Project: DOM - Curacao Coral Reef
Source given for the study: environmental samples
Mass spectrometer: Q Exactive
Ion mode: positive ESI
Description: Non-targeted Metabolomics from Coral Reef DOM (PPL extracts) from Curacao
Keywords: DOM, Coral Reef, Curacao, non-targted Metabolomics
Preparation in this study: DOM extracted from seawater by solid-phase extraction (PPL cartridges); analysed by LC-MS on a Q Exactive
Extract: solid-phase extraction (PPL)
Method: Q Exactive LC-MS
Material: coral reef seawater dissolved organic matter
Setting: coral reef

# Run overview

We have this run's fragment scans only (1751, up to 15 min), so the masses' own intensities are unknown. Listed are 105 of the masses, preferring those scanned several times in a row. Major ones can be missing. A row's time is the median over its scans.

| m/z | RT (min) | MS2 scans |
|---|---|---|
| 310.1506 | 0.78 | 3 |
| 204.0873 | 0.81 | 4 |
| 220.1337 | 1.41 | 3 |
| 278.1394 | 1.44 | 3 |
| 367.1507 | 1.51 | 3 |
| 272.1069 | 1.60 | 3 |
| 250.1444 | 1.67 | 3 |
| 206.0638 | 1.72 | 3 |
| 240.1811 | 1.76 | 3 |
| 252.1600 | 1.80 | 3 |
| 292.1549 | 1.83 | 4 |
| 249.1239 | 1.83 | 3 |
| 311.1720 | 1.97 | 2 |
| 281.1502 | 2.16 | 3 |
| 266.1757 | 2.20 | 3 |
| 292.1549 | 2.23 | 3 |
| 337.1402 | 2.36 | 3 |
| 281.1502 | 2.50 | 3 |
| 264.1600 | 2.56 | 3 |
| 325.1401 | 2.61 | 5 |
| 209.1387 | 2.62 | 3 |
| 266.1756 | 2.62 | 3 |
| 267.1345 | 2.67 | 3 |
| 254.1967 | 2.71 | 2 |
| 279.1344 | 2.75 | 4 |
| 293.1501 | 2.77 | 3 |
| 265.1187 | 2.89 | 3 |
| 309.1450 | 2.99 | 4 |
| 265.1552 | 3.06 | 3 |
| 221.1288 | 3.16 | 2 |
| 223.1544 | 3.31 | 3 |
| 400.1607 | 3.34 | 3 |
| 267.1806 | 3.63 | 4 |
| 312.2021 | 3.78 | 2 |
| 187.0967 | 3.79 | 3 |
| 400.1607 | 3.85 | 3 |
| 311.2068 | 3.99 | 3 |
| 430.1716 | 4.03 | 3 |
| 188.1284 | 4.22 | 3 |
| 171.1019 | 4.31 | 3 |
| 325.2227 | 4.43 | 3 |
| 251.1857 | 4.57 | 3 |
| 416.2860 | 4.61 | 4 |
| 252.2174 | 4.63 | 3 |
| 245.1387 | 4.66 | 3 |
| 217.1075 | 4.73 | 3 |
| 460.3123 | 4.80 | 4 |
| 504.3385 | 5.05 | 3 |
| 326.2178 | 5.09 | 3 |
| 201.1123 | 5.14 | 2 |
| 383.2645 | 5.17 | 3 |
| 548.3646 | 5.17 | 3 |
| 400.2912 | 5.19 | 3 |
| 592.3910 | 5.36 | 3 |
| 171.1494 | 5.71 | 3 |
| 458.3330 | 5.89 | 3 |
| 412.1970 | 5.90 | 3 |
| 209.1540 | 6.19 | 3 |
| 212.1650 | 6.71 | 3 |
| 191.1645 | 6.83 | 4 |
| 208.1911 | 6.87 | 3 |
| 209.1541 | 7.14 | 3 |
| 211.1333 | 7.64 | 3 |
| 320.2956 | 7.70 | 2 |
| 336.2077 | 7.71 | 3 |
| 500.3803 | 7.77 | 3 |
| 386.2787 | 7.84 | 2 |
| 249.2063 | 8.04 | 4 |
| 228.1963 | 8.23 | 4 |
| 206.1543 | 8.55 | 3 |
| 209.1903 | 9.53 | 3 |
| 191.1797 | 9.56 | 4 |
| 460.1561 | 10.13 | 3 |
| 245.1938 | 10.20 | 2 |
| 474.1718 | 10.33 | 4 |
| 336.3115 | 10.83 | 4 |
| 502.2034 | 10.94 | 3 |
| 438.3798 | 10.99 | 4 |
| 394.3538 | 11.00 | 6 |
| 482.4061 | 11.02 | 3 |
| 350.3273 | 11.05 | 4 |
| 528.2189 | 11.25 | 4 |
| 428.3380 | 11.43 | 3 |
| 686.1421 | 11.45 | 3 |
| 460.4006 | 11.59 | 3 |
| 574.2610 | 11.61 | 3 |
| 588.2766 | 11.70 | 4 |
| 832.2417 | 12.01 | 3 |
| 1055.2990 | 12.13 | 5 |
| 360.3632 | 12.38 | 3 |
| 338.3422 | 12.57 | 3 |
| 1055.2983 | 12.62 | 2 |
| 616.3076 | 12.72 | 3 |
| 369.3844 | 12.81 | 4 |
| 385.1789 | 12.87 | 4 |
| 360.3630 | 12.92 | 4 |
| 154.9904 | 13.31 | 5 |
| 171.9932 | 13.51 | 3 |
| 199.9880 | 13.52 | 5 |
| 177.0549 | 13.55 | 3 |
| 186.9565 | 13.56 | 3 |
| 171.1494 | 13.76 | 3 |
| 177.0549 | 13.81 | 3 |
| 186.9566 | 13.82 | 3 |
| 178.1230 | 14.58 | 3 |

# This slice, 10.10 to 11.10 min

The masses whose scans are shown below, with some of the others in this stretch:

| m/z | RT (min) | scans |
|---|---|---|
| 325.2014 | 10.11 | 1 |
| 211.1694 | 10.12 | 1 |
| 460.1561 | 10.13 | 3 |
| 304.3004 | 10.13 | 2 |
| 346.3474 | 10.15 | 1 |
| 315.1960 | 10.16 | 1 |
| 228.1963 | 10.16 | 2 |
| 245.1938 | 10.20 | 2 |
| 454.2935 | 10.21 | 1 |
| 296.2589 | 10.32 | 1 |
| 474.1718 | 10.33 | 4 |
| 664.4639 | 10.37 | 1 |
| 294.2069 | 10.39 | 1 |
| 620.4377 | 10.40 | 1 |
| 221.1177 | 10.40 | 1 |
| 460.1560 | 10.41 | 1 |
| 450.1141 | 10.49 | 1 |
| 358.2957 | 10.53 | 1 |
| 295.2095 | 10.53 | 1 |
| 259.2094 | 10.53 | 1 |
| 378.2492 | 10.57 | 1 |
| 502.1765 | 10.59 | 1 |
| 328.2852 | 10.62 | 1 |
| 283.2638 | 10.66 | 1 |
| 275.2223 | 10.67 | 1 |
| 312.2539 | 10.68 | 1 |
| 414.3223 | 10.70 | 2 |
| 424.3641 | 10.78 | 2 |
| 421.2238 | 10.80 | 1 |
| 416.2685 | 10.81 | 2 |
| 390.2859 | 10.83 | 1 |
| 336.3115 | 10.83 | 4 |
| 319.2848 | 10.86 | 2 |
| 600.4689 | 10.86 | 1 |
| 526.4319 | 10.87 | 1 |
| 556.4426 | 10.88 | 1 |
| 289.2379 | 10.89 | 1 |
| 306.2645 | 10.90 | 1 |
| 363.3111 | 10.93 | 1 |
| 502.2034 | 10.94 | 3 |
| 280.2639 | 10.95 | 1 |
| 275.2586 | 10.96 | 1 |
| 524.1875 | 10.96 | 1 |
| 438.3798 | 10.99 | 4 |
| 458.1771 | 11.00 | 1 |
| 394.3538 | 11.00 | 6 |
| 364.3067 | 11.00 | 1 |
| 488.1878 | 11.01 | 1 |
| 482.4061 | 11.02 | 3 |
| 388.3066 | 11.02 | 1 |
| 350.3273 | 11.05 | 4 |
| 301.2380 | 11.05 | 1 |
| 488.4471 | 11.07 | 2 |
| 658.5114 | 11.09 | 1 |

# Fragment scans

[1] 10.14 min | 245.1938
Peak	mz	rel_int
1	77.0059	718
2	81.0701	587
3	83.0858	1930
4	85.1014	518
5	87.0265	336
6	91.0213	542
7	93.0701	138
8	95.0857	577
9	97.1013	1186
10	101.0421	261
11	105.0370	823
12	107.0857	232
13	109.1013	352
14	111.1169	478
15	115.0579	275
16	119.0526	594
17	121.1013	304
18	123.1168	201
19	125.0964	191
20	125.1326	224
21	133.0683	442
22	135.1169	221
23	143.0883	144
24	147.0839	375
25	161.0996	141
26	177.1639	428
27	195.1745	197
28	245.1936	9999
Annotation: Likely formula C14H28OS ([M+H]+, ion C14H29OS+). Confidence 0.88.
Fragment ions:
- 77.0059 = C2H5OS+
- 81.0701 = C6H9+
- 83.0858 = C6H11+
- 85.1014 = C6H13+
- 87.0265 = C4H7S+
- 91.0213 = C3H7OS+
- 93.0701 = C7H9+
- 95.0857 = C7H11+
- 97.1013 = C7H13+
- 101.0421 = C5H9S+
- 105.0370 = C4H9OS+
- 107.0857 = C8H11+
- 109.1013 = C8H13+
- 111.1169 = C8H15+
- 115.0579 = C6H11S+
- 119.0526 = C5H11OS+
- 121.1013 = C9H13+
- 123.1168 = C9H15+
- 125.0964 = C8H13O+
- 125.1326 = C9H17+
- 133.0683 = C6H13OS+
- 143.0883 = C8H15S+
- 147.0839 = C7H15OS+
- 161.0996 = C8H17OS+
- 177.1639 = C13H21+
- 195.1745 = C13H23O+
- 245.1936 = C14H29OS+ (precursor)

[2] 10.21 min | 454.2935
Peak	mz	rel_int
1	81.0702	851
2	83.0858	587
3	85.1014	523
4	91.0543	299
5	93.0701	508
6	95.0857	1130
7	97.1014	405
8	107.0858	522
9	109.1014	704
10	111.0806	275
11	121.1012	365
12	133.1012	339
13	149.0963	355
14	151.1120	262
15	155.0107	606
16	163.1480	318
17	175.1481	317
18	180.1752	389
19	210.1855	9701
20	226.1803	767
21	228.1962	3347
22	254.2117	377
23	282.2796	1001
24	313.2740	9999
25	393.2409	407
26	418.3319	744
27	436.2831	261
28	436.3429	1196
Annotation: Fragments are those of a lysophosphatidylethanolamine. Mass fits LPE 16:0, C21H44NO7P, as [M+H]+.
Fragment ions:
- 81.0702 = C6H9+
- 83.0858 = C6H11+
- 85.1014 = C6H13+
- 93.0701 = C7H9+
- 95.0857 = C7H11+
- 97.1014 = C7H13+
- 107.0858 = C8H11+
- 109.1014 = C8H13+
- 155.0107 = C3H8O5P+
- 210.1855 = C13H24NO+
- 226.1803 = C13H24NO2+
- 228.1962 = C13H26NO2+
- 282.2796 = C18H36NO+
- 313.2740 = C19H37O3+
- 393.2409 = C19H38O6P+

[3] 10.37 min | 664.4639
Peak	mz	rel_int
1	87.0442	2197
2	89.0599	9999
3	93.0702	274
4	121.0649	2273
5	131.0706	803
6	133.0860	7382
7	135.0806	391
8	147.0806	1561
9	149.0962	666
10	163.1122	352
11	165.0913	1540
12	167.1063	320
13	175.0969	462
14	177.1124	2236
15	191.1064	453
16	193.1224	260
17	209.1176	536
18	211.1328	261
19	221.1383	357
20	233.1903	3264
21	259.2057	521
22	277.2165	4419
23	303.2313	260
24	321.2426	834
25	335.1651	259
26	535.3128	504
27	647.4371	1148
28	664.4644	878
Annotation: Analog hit: Nonoxynol-9 | CCCCCCCCCc1ccc(OCCOCCOCCOCCOCCOCCOCCOCCOCCO)cc1 | [M+NH4]+ | delta +30.0106 | +CH2O. 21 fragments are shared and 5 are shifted. That gives C34H62O11 ([M+NH4]+). Treat the relationship as a lead only.
Fragment ions:
- 87.0442 = C4H7O2+
- 89.0599 = C4H9O2+
- 93.0702 = C7H9+
- 121.0649 = C8H9O+
- 131.0706 = C6H11O3+
- 133.0860 = C6H13O3+
- 135.0806 = C9H11O+
- 147.0806 = C10H11O+
- 149.0962 = C10H13O+
- 163.1122 = C11H15O+
- 165.0913 = C10H13O2+
- 175.0969 = C8H15O4+
- 177.1124 = C8H17O4+
- 191.1064 = C12H15O2+
- 193.1224 = C12H17O2+
- 209.1176 = C12H17O3+
- 211.1328 = C12H19O3+
- 221.1383 = C10H21O5+
- 277.2165 = C18H29O2+
- 303.2313 = C20H31O2+
- 321.2426 = C20H33O3+
- 647.4371 = C34H63O11+
- 664.4644 = C34H66NO11+ (precursor)

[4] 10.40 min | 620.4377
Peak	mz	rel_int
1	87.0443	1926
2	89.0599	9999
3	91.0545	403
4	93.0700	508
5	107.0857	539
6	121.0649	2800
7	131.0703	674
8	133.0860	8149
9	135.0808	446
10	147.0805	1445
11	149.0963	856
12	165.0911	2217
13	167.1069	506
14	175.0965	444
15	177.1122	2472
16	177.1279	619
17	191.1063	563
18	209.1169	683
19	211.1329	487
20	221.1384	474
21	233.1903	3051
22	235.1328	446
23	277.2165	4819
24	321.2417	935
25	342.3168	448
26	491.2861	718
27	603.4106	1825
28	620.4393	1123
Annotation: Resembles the [M+NH4]+ spectrum of Nonoxynol-9 (CCCCCCCCCc1ccc(OCCOCCOCCOCCOCCOCCOCCOCCOCCO)cc1, m/z 634.4525); the precursor differs by -CH2. (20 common, 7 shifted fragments) Likely C32H58O10, observed as [M+NH4]+. Most simply one CH2 fewer (demethylated form or lower homolog), position undetermined. The scaffold is a hypothesis.
Fragment ions:
- 87.0443 = C4H7O2+
- 89.0599 = C4H9O2+
- 91.0545 = C7H7+
- 93.0700 = C7H9+
- 121.0649 = C8H9O+
- 131.0703 = C6H11O3+
- 133.0860 = C6H13O3+
- 135.0808 = C9H11O+
- 147.0805 = C10H11O+
- 149.0963 = C10H13O+
- 165.0911 = C10H13O2+
- 175.0965 = C8H15O4+
- 177.1122 = C8H17O4+
- 191.1063 = C12H15O2+
- 209.1169 = C12H17O3+
- 211.1329 = C12H19O3+
- 221.1384 = C10H21O5+
- 233.1903 = C16H25O+
- 277.2165 = C18H29O2+
- 491.2861 = C24H43O10+
- 603.4106 = C32H59O10+
- 620.4393 = C32H62NO10+ (precursor)

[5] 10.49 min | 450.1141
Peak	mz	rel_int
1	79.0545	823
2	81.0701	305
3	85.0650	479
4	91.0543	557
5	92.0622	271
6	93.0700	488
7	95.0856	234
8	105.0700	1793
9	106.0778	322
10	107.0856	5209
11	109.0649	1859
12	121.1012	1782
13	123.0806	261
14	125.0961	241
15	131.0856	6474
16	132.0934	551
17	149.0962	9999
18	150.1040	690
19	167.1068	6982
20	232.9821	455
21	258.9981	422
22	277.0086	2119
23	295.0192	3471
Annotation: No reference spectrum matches. Ranked ion formulas (unconfirmed): C28H17FNO4+ 0.16; C22H25ClNO5S+ 0.11. Small ions: 167.1068 C10H15O2+, 149.0962 C10H13O+, 131.0856 C10H11+, 121.1012 C9H13+, 109.0649 C7H9O+, 107.0856 C8H11+, 105.0700 C8H9+, 91.0543 C7H7+, 79.0545 C6H7+.

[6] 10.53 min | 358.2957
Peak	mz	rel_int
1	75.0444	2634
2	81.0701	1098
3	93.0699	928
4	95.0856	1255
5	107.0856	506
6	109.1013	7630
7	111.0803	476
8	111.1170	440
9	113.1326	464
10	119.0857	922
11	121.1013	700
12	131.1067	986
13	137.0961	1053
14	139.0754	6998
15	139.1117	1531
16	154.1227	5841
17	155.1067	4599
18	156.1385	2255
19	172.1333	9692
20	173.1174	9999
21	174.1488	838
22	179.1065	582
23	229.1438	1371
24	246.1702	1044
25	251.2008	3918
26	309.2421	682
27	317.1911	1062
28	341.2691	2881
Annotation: The ion is C20H40NO4+. Confidence 0.93.
Fragment ions:
- 75.0444 = C3H7O2+
- 81.0701 = C6H9+
- 93.0699 = C7H9+
- 95.0856 = C7H11+
- 107.0856 = C8H11+
- 109.1013 = C8H13+
- 111.0803 = C7H11O+
- 111.1170 = C8H15+
- 113.1326 = C8H17+
- 119.0857 = C9H11+
- 121.1013 = C9H13+
- 131.1067 = C7H15O2+
- 137.0961 = C9H13O+
- 139.0754 = C8H11O2+
- 139.1117 = C9H15O+
- 154.1227 = C9H16NO+
- 155.1067 = C9H15O2+
- 156.1385 = C9H18NO+
- 172.1333 = C9H18NO2+
- 173.1174 = C9H17O3+
- 174.1488 = C9H20NO2+
- 179.1065 = C11H15O2+
- 229.1438 = C12H21O4+
- 246.1702 = C12H24NO4+
- 309.2421 = C19H33O3+
- 341.2691 = C20H37O4+

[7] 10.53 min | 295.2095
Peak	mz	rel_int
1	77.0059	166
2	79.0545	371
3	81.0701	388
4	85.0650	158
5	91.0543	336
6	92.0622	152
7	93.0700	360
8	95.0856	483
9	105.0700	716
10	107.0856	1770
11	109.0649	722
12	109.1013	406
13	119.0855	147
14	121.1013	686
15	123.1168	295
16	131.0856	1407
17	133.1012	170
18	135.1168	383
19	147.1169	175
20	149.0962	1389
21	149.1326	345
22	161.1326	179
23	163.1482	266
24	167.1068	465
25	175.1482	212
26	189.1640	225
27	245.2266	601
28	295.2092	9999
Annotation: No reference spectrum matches. Ranked ion formulas (unconfirmed): C18H31OS+ 0.38. Small ions: 163.1482 C12H19+, 161.1326 C12H17+, 149.1326 C11H17+, 149.0962 C10H13O+, 147.1169 C11H15+, 135.1168 C10H15+, 133.1012 C10H13+, 123.1168 C9H15+, 121.1013 C9H13+, 119.0855 C9H11+, 109.1013 C8H13+, 109.0649 C7H9O+, 107.0856 C8H11+, 105.0700 C8H9+, 95.0856 C7H11+, 93.0700 C7H9+, 91.0543 C7H7+, 85.0650 C5H9O+, 81.0701 C6H9+, 79.0545 C6H7+.

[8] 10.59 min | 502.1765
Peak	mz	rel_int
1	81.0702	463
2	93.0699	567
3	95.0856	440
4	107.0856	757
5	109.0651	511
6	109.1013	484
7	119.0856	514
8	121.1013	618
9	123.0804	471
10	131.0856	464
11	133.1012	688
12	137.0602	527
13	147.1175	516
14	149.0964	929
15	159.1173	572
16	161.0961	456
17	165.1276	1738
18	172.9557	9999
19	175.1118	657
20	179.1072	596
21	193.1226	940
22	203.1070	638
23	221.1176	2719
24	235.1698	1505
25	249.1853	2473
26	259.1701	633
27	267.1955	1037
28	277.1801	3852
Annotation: Likely formula C24H30Cl2O6 ([M+NH4]+, ion C24H34Cl2NO6+). Confidence 0.93.
Fragment ions:
- 81.0702 = C6H9+
- 93.0699 = C7H9+
- 95.0856 = C7H11+
- 107.0856 = C8H11+
- 109.0651 = C7H9O+
- 109.1013 = C8H13+
- 119.0856 = C9H11+
- 121.1013 = C9H13+
- 123.0804 = C8H11O+
- 131.0856 = C10H11+
- 133.1012 = C10H13+
- 137.0602 = C8H9O2+
- 147.1175 = C11H15+
- 149.0964 = C10H13O+
- 159.1173 = C12H15+
- 161.0961 = C11H13O+
- 165.1276 = C11H17O+
- 172.9557 = C7H3Cl2O+
- 175.1118 = C12H15O+
- 179.1072 = C11H15O2+
- 193.1226 = C12H17O2+
- 203.1070 = C13H15O2+
- 221.1176 = C13H17O3+
- 235.1698 = C15H23O2+
- 249.1853 = C16H25O2+
- 259.1701 = C17H23O2+
- 267.1955 = C16H27O3+
- 277.1801 = C17H25O3+

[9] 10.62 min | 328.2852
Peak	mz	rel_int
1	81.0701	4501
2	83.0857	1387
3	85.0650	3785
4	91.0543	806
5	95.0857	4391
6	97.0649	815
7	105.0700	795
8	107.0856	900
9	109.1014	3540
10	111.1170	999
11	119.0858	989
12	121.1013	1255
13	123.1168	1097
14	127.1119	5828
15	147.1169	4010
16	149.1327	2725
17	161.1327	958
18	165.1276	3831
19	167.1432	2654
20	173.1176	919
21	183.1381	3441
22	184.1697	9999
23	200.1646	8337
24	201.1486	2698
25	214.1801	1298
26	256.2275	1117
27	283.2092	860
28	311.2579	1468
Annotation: The ion is C19H38NO3+. Confidence 1.00.
Fragment ions:
- 81.0701 = C6H9+
- 83.0857 = C6H11+
- 85.0650 = C5H9O+
- 91.0543 = C7H7+
- 95.0857 = C7H11+
- 97.0649 = C6H9O+
- 105.0700 = C8H9+
- 107.0856 = C8H11+
- 109.1014 = C8H13+
- 111.1170 = C8H15+
- 119.0858 = C9H11+
- 121.1013 = C9H13+
- 123.1168 = C9H15+
- 127.1119 = C8H15O+
- 147.1169 = C11H15+
- 149.1327 = C11H17+
- 161.1327 = C12H17+
- 165.1276 = C11H17O+
- 167.1432 = C11H19O+
- 173.1176 = C9H17O3+
- 183.1381 = C11H19O2+
- 184.1697 = C11H22NO+
- 200.1646 = C11H22NO2+
- 201.1486 = C11H21O3+
- 214.1801 = C12H24NO2+
- 256.2275 = C15H30NO2+
- 311.2579 = C19H35O3+

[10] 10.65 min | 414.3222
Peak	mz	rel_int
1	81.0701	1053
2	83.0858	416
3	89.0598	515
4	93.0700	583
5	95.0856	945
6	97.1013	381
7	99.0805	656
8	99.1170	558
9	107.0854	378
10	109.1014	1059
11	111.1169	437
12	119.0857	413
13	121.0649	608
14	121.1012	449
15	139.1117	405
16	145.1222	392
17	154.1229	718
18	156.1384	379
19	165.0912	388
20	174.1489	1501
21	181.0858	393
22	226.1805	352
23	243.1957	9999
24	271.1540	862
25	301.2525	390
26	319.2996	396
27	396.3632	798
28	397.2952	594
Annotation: The ion is C23H44NO5+. Confidence 0.94.
Fragment ions:
- 81.0701 = C6H9+
- 83.0858 = C6H11+
- 93.0700 = C7H9+
- 95.0856 = C7H11+
- 99.0805 = C6H11O+
- 99.1170 = C7H15+
- 109.1014 = C8H13+
- 111.1169 = C8H15+
- 119.0857 = C9H11+
- 121.0649 = C8H9O+
- 121.1012 = C9H13+
- 139.1117 = C9H15O+
- 154.1229 = C9H16NO+
- 174.1489 = C9H20NO2+
- 243.1957 = C14H27O3+
- 271.1540 = C14H23O5+
- 397.2952 = C23H41O5+

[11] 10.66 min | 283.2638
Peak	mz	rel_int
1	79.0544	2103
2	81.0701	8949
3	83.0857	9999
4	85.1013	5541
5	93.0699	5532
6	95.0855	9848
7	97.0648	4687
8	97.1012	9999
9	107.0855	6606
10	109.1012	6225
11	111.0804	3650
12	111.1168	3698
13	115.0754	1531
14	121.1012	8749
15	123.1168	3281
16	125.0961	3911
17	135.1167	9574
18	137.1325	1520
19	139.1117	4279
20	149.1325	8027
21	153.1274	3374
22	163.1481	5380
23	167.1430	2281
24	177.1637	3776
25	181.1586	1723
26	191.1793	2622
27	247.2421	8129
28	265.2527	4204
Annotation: The ion is C18H35O2+. Confidence 1.00.
Fragment ions:
- 79.0544 = C6H7+
- 81.0701 = C6H9+
- 83.0857 = C6H11+
- 85.1013 = C6H13+
- 93.0699 = C7H9+
- 95.0855 = C7H11+
- 97.0648 = C6H9O+
- 97.1012 = C7H13+
- 107.0855 = C8H11+
- 109.1012 = C8H13+
- 111.0804 = C7H11O+
- 111.1168 = C8H15+
- 115.0754 = C6H11O2+
- 121.1012 = C9H13+
- 123.1168 = C9H15+
- 125.0961 = C8H13O+
- 135.1167 = C10H15+
- 137.1325 = C10H17+
- 139.1117 = C9H15O+
- 149.1325 = C11H17+
- 153.1274 = C10H17O+
- 167.1430 = C11H19O+
- 181.1586 = C12H21O+
- 247.2421 = C18H31+
- 265.2527 = C18H33O+

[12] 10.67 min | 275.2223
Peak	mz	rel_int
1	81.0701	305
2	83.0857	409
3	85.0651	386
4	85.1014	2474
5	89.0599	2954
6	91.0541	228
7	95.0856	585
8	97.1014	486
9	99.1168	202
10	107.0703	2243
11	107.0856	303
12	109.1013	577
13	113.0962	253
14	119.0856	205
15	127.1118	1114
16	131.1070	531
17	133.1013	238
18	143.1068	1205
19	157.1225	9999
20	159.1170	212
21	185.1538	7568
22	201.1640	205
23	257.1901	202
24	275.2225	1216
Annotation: Likely formula C15H30O4 ([M+H]+, ion C15H31O4+). Confidence 0.99. Likely class: Fatty Acyls.
Candidates for C15H30O4 [M+H]+, with the chance of each:
- 2-(2-butoxyethoxy)ethyl heptanoate, CCCCCCC(=O)OCCOCCOCCCC 12%
- not listed 88%
Fragment ions:
- 83.0857 = C6H11+
- 85.1014 = C6H13+
- 95.0856 = C7H11+
- 97.1014 = C7H13+
- 107.0703 = C4H11O3+
- 109.1013 = C8H13+
- 127.1118 = C8H15O+
- 131.1070 = C7H15O2+
- 143.1068 = C8H15O2+
- 157.1225 = C9H17O2+
- 185.1538 = C11H21O2+
- 275.2225 = C15H31O4+ (precursor)

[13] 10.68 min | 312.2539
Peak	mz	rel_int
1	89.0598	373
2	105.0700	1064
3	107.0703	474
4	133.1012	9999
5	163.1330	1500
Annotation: Likely formula C18H30O3 ([M+NH4]+, ion C18H34NO3+). Confidence 0.90.
Fragment ions:
- 105.0700 = C8H9+
- 107.0703 = C4H11O3+
- 133.1012 = C10H13+
- 163.1330 = C8H19O3+

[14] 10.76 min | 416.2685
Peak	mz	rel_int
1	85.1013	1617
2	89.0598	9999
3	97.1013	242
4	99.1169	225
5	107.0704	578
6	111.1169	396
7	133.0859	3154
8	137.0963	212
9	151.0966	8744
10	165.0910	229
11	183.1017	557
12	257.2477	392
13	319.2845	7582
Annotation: [M+NH4]+ of C18H38O7S; a weak lead is 2-[2-(2-dodecoxyethoxy)ethoxy]ethyl hydrogen sulfate, CCCCCCCCCCCCOCCOCCOCCOS(=O)(=O)O or something close to it. Confidence 0.70. Likely class: Organic sulfuric acids and derivatives.
Fragment ions:
- 85.1013 = C6H13+
- 89.0598 = C4H9O2+
- 107.0704 = C4H11O3+
- 133.0859 = C6H13O3+
- 151.0966 = C6H15O4+
- 183.1017 = C10H15O3+
- 319.2845 = C18H39O4+

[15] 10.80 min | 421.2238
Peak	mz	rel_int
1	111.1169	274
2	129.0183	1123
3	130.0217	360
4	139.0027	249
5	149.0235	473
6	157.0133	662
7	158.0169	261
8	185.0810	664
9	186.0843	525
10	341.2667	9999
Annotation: Elutes with scan 14, and together they fit one molecule, C18H38O7S, as [M+NH4]+ there and [M+Na]+ here. [M+Na]+ of C18H38O7S; a weak lead is 2-[2-(2-dodecoxyethoxy)ethoxy]ethyl hydrogen sulfate, CCCCCCCCCCCCOCCOCCOCCOS(=O)(=O)O or something close to it. Confidence 0.65. Likely class: Organic sulfuric acids and derivatives. Another ion of the same compound would help confirm this.
Fragment ions:
- 129.0183 = C5H5O4+
- 185.0810 = C9H13O4+
- 341.2667 = C18H38NaO4+

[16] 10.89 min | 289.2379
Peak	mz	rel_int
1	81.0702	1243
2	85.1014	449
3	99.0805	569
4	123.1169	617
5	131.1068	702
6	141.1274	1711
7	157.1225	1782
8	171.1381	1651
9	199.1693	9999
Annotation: Likely formula C16H32O4 ([M+H]+, ion C16H33O4+). Confidence 0.98.
Fragment ions:
- 81.0702 = C6H9+
- 85.1014 = C6H13+
- 99.0805 = C6H11O+
- 123.1169 = C9H15+
- 131.1068 = C7H15O2+
- 141.1274 = C9H17O+
- 157.1225 = C9H17O2+
- 171.1381 = C10H19O2+
- 199.1693 = C12H23O2+

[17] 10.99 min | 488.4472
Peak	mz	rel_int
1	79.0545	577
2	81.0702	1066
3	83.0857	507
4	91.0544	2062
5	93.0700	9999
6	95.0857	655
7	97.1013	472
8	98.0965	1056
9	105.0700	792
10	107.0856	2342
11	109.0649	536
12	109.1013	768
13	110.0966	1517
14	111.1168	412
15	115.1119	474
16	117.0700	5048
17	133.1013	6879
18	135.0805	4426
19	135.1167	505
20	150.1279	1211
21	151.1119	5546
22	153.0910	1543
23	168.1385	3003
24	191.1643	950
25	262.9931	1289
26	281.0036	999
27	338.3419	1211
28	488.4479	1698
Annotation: The ion is C32H58NO2+. Confidence 0.93.
Fragment ions:
- 79.0545 = C6H7+
- 81.0702 = C6H9+
- 83.0857 = C6H11+
- 91.0544 = C7H7+
- 93.0700 = C7H9+
- 95.0857 = C7H11+
- 97.1013 = C7H13+
- 98.0965 = C6H12N+
- 105.0700 = C8H9+
- 107.0856 = C8H11+
- 109.0649 = C7H9O+
- 109.1013 = C8H13+
- 110.0966 = C7H12N+
- 111.1168 = C8H15+
- 115.1119 = C7H15O+
- 117.0700 = C9H9+
- 133.1013 = C10H13+
- 135.0805 = C9H11O+
- 135.1167 = C10H15+
- 150.1279 = C10H16N+
- 151.1119 = C10H15O+
- 153.0910 = C9H13O2+
- 168.1385 = C10H18NO+
- 338.3419 = C22H44NO+
- 488.4479 = C32H58NO2+ (precursor)

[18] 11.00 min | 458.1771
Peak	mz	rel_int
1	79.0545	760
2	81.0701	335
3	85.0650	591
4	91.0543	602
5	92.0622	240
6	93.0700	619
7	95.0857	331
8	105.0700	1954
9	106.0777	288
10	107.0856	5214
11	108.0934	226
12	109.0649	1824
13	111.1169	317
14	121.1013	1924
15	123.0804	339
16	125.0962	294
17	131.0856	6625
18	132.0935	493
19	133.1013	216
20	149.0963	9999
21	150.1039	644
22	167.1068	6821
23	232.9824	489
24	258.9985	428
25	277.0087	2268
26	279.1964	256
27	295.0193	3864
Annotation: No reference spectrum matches. Ranked ion formulas (unconfirmed): C28H25FNO4+ 0.13. Small ions: 167.1068 C10H15O2+, 149.0963 C10H13O+, 131.0856 C10H11+, 121.1013 C9H13+, 109.0649 C7H9O+, 107.0856 C8H11+, 105.0700 C8H9+, 93.0700 C7H9+, 91.0543 C7H7+, 85.0650 C5H9O+, 79.0545 C6H7+.

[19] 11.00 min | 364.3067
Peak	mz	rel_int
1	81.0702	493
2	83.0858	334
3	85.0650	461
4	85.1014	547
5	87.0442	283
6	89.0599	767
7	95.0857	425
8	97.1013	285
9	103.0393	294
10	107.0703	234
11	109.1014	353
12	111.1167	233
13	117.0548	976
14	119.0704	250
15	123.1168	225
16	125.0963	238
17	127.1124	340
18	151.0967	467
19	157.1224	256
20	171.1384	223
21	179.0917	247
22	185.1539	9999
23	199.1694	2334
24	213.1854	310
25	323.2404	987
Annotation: Likely formula C19H38O5 ([M+NH4]+, ion C19H42NO5+). Confidence 0.92. Likely class: Fatty Acyls.
Candidates for C19H38O5 [M+NH4]+, with the chance of each:
- 2-[2-(2-butoxyethoxy)ethoxy]ethyl nonanoate, CCCCCCCCC(=O)OCCOCCOCCOCCCC 39%
- not listed 61%
Fragment ions:
- 81.0702 = C6H9+
- 85.0650 = C5H9O+
- 85.1014 = C6H13+
- 95.0857 = C7H11+
- 117.0548 = C5H9O3+
- 151.0967 = C6H15O4+
- 185.1539 = C11H21O2+
- 199.1694 = C12H23O2+

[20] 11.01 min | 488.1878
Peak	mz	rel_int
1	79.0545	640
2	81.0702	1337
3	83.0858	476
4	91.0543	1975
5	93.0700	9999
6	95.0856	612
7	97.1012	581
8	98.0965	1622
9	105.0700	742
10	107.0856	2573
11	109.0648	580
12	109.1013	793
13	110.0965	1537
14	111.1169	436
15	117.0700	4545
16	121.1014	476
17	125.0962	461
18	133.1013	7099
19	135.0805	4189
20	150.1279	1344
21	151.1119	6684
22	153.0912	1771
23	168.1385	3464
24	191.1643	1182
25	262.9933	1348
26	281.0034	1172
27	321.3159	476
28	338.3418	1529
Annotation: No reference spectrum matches. Ranked ion formulas (unconfirmed): C20H30N3O11+ 0.62. If C20H30N3O11+: fragments: 191.1643 C10H23O3+, 168.1385 C10H18NO+, 153.0912 C9H13O2+, 151.1119 C10H15O+, 150.1279 C10H16N+, 135.0805 C9H11O+, 133.1013 C10H13+, 125.0962 C8H13O+, 121.1014 C9H13+, 117.0700 C9H9+, 111.1169 C8H15+, 110.0965 C7H12N+, 109.1013 C8H13+, 109.0648 C7H9O+, 107.0856 C8H11+, 105.0700 C8H9+, 98.0965 C6H12N+, 97.1012 C7H13+, 95.0856 C7H11+, 93.0700 C7H9+, 91.0543 C7H7+, 83.0858 C6H11+, 81.0702 C6H9+, 79.0545 C6H7+.

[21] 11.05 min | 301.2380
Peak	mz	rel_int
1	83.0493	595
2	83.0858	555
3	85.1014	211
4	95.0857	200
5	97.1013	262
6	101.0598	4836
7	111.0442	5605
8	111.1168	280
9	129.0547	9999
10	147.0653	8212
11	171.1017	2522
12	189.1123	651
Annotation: Likely formula C17H32O4 ([M+H]+, ion C17H33O4+). Confidence 0.98. Likely class: Fatty Acyls.
Candidates for C17H32O4 [M+H]+, with the chance of each:
- 6-O-octan-2-yl 1-O-propyl hexanedioate, CCCCCCC(C)OC(=O)CCCCC(=O)OCCC 9%
- 6-O-(2-ethylhexyl) 1-O-propyl hexanedioate, CCCCC(CC)COC(=O)CCCCC(=O)OCCC 8%
- 6-O-octyl 1-O-propyl hexanedioate, CCCCCCCCOC(=O)CCCCC(=O)OCCC 5%
- not listed 78%
Fragment ions:
- 83.0493 = C5H7O+
- 83.0858 = C6H11+
- 101.0598 = C5H9O2+
- 111.0442 = C6H7O2+
- 129.0547 = C6H9O3+
- 147.0653 = C6H11O4+
- 171.1017 = C9H15O3+
- 189.1123 = C9H17O4+

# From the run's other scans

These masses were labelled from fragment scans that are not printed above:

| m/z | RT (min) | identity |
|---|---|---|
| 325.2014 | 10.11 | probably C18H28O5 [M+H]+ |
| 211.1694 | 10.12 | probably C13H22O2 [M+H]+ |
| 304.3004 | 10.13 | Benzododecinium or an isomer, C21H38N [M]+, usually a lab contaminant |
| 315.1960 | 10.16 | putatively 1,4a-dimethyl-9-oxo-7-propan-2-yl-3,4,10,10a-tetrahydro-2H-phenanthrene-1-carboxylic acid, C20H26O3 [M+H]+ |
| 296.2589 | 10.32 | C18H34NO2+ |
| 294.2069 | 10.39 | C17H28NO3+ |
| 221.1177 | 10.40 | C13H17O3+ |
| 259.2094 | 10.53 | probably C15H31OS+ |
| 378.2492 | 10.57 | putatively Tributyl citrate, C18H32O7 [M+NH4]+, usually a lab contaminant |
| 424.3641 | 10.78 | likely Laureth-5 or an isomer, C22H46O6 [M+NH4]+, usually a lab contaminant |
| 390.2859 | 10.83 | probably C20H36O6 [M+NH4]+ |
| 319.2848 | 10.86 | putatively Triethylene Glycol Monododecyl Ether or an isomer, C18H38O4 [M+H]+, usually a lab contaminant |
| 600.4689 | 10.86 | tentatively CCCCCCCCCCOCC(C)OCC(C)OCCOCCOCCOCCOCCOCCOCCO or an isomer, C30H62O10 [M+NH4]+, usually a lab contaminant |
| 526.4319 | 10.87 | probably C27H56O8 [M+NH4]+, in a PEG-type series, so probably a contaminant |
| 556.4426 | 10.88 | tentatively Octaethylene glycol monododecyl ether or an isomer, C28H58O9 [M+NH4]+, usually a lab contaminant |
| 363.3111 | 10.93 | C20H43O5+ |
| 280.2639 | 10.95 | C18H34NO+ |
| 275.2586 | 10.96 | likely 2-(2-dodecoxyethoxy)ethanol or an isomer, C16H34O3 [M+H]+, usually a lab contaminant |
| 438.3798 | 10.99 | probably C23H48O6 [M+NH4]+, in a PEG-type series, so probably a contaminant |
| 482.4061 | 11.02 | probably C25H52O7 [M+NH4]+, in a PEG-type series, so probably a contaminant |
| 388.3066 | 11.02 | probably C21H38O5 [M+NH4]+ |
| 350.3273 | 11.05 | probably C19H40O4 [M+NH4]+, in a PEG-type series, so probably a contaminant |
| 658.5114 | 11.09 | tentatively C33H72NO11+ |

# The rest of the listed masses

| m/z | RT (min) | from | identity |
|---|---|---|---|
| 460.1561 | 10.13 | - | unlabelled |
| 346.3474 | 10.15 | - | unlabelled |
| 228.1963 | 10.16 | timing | probably [M+NH4]+ of the molecule that gives 211.1694 (C13H22O2) |
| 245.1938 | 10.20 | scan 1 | probably C14H28OS [M+H]+ |
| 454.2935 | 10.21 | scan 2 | LPE 16:0, C21H44NO7P [M+H]+ |
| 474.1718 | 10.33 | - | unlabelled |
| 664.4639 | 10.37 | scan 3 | probably C34H62O11 [M+NH4]+, in a PEG-type series, so probably a contaminant |
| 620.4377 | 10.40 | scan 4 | probably C32H58O10 [M+NH4]+, in a PEG-type series, so probably a contaminant |
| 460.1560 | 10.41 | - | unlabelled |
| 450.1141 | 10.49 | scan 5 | unlabelled |
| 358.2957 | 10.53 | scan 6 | C20H40NO4+ |
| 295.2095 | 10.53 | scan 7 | unlabelled |
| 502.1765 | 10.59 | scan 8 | probably C24H30Cl2O6 [M+NH4]+ |
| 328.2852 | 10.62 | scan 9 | C19H38NO3+ |
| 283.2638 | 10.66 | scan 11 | C18H35O2+ |
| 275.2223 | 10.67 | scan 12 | probably C15H30O4 [M+H]+ |
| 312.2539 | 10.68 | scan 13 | probably C18H30O3 [M+NH4]+ |
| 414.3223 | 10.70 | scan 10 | C23H44NO5+ |
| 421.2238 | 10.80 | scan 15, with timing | probably [M+Na]+ of the molecule that gives 416.2685 (C18H38O7S), usually a lab contaminant |
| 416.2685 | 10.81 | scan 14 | tentatively 2-[2-(2-dodecoxyethoxy)ethoxy]ethyl hydrogen sulfate or an isomer, C18H38O7S [M+NH4]+, usually a lab contaminant |
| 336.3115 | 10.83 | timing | probably [M+NH4]+ of the molecule that gives 319.2848 (putatively Triethylene Glycol Monododecyl Ether or an isomer), usually a lab contaminant |
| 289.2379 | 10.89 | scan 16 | probably C16H32O4 [M+H]+ |
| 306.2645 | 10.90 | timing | probably [M+NH4]+ of the molecule that gives 289.2379 (C16H32O4) |
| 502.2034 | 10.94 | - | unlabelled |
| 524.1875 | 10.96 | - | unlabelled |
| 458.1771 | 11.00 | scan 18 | unlabelled |
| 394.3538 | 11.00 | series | likely an ethoxylated polymer, one of a series 44.026 Da apart in neutral mass |
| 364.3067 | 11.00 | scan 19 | probably C19H38O5 [M+NH4]+ |
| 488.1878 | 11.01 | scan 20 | unlabelled |
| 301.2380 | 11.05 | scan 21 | probably C17H32O4 [M+H]+ |
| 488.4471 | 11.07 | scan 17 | C32H58NO2+ |

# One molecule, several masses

- At 10.12 min, 2 masses probably come from one molecule, C13H22O2: 211.1694 [M+H]+ and 228.1963 [M+NH4]+.
- At 10.81 min, 2 masses probably come from one molecule, tentatively 2-[2-(2-dodecoxyethoxy)ethoxy]ethyl hydrogen sulfate or an isomer (C18H38O7S), usually a lab contaminant: 416.2685 [M+NH4]+ and 421.2238 [M+Na]+.
- At 10.86 min, 2 masses probably come from one molecule, putatively Triethylene Glycol Monododecyl Ether or an isomer (C18H38O4), usually a lab contaminant: 319.2848 [M+H]+ and 336.3115 [M+NH4]+.
- At 10.89 min, 2 masses probably come from one molecule, C16H32O4: 289.2379 [M+H]+ and 306.2645 [M+NH4]+.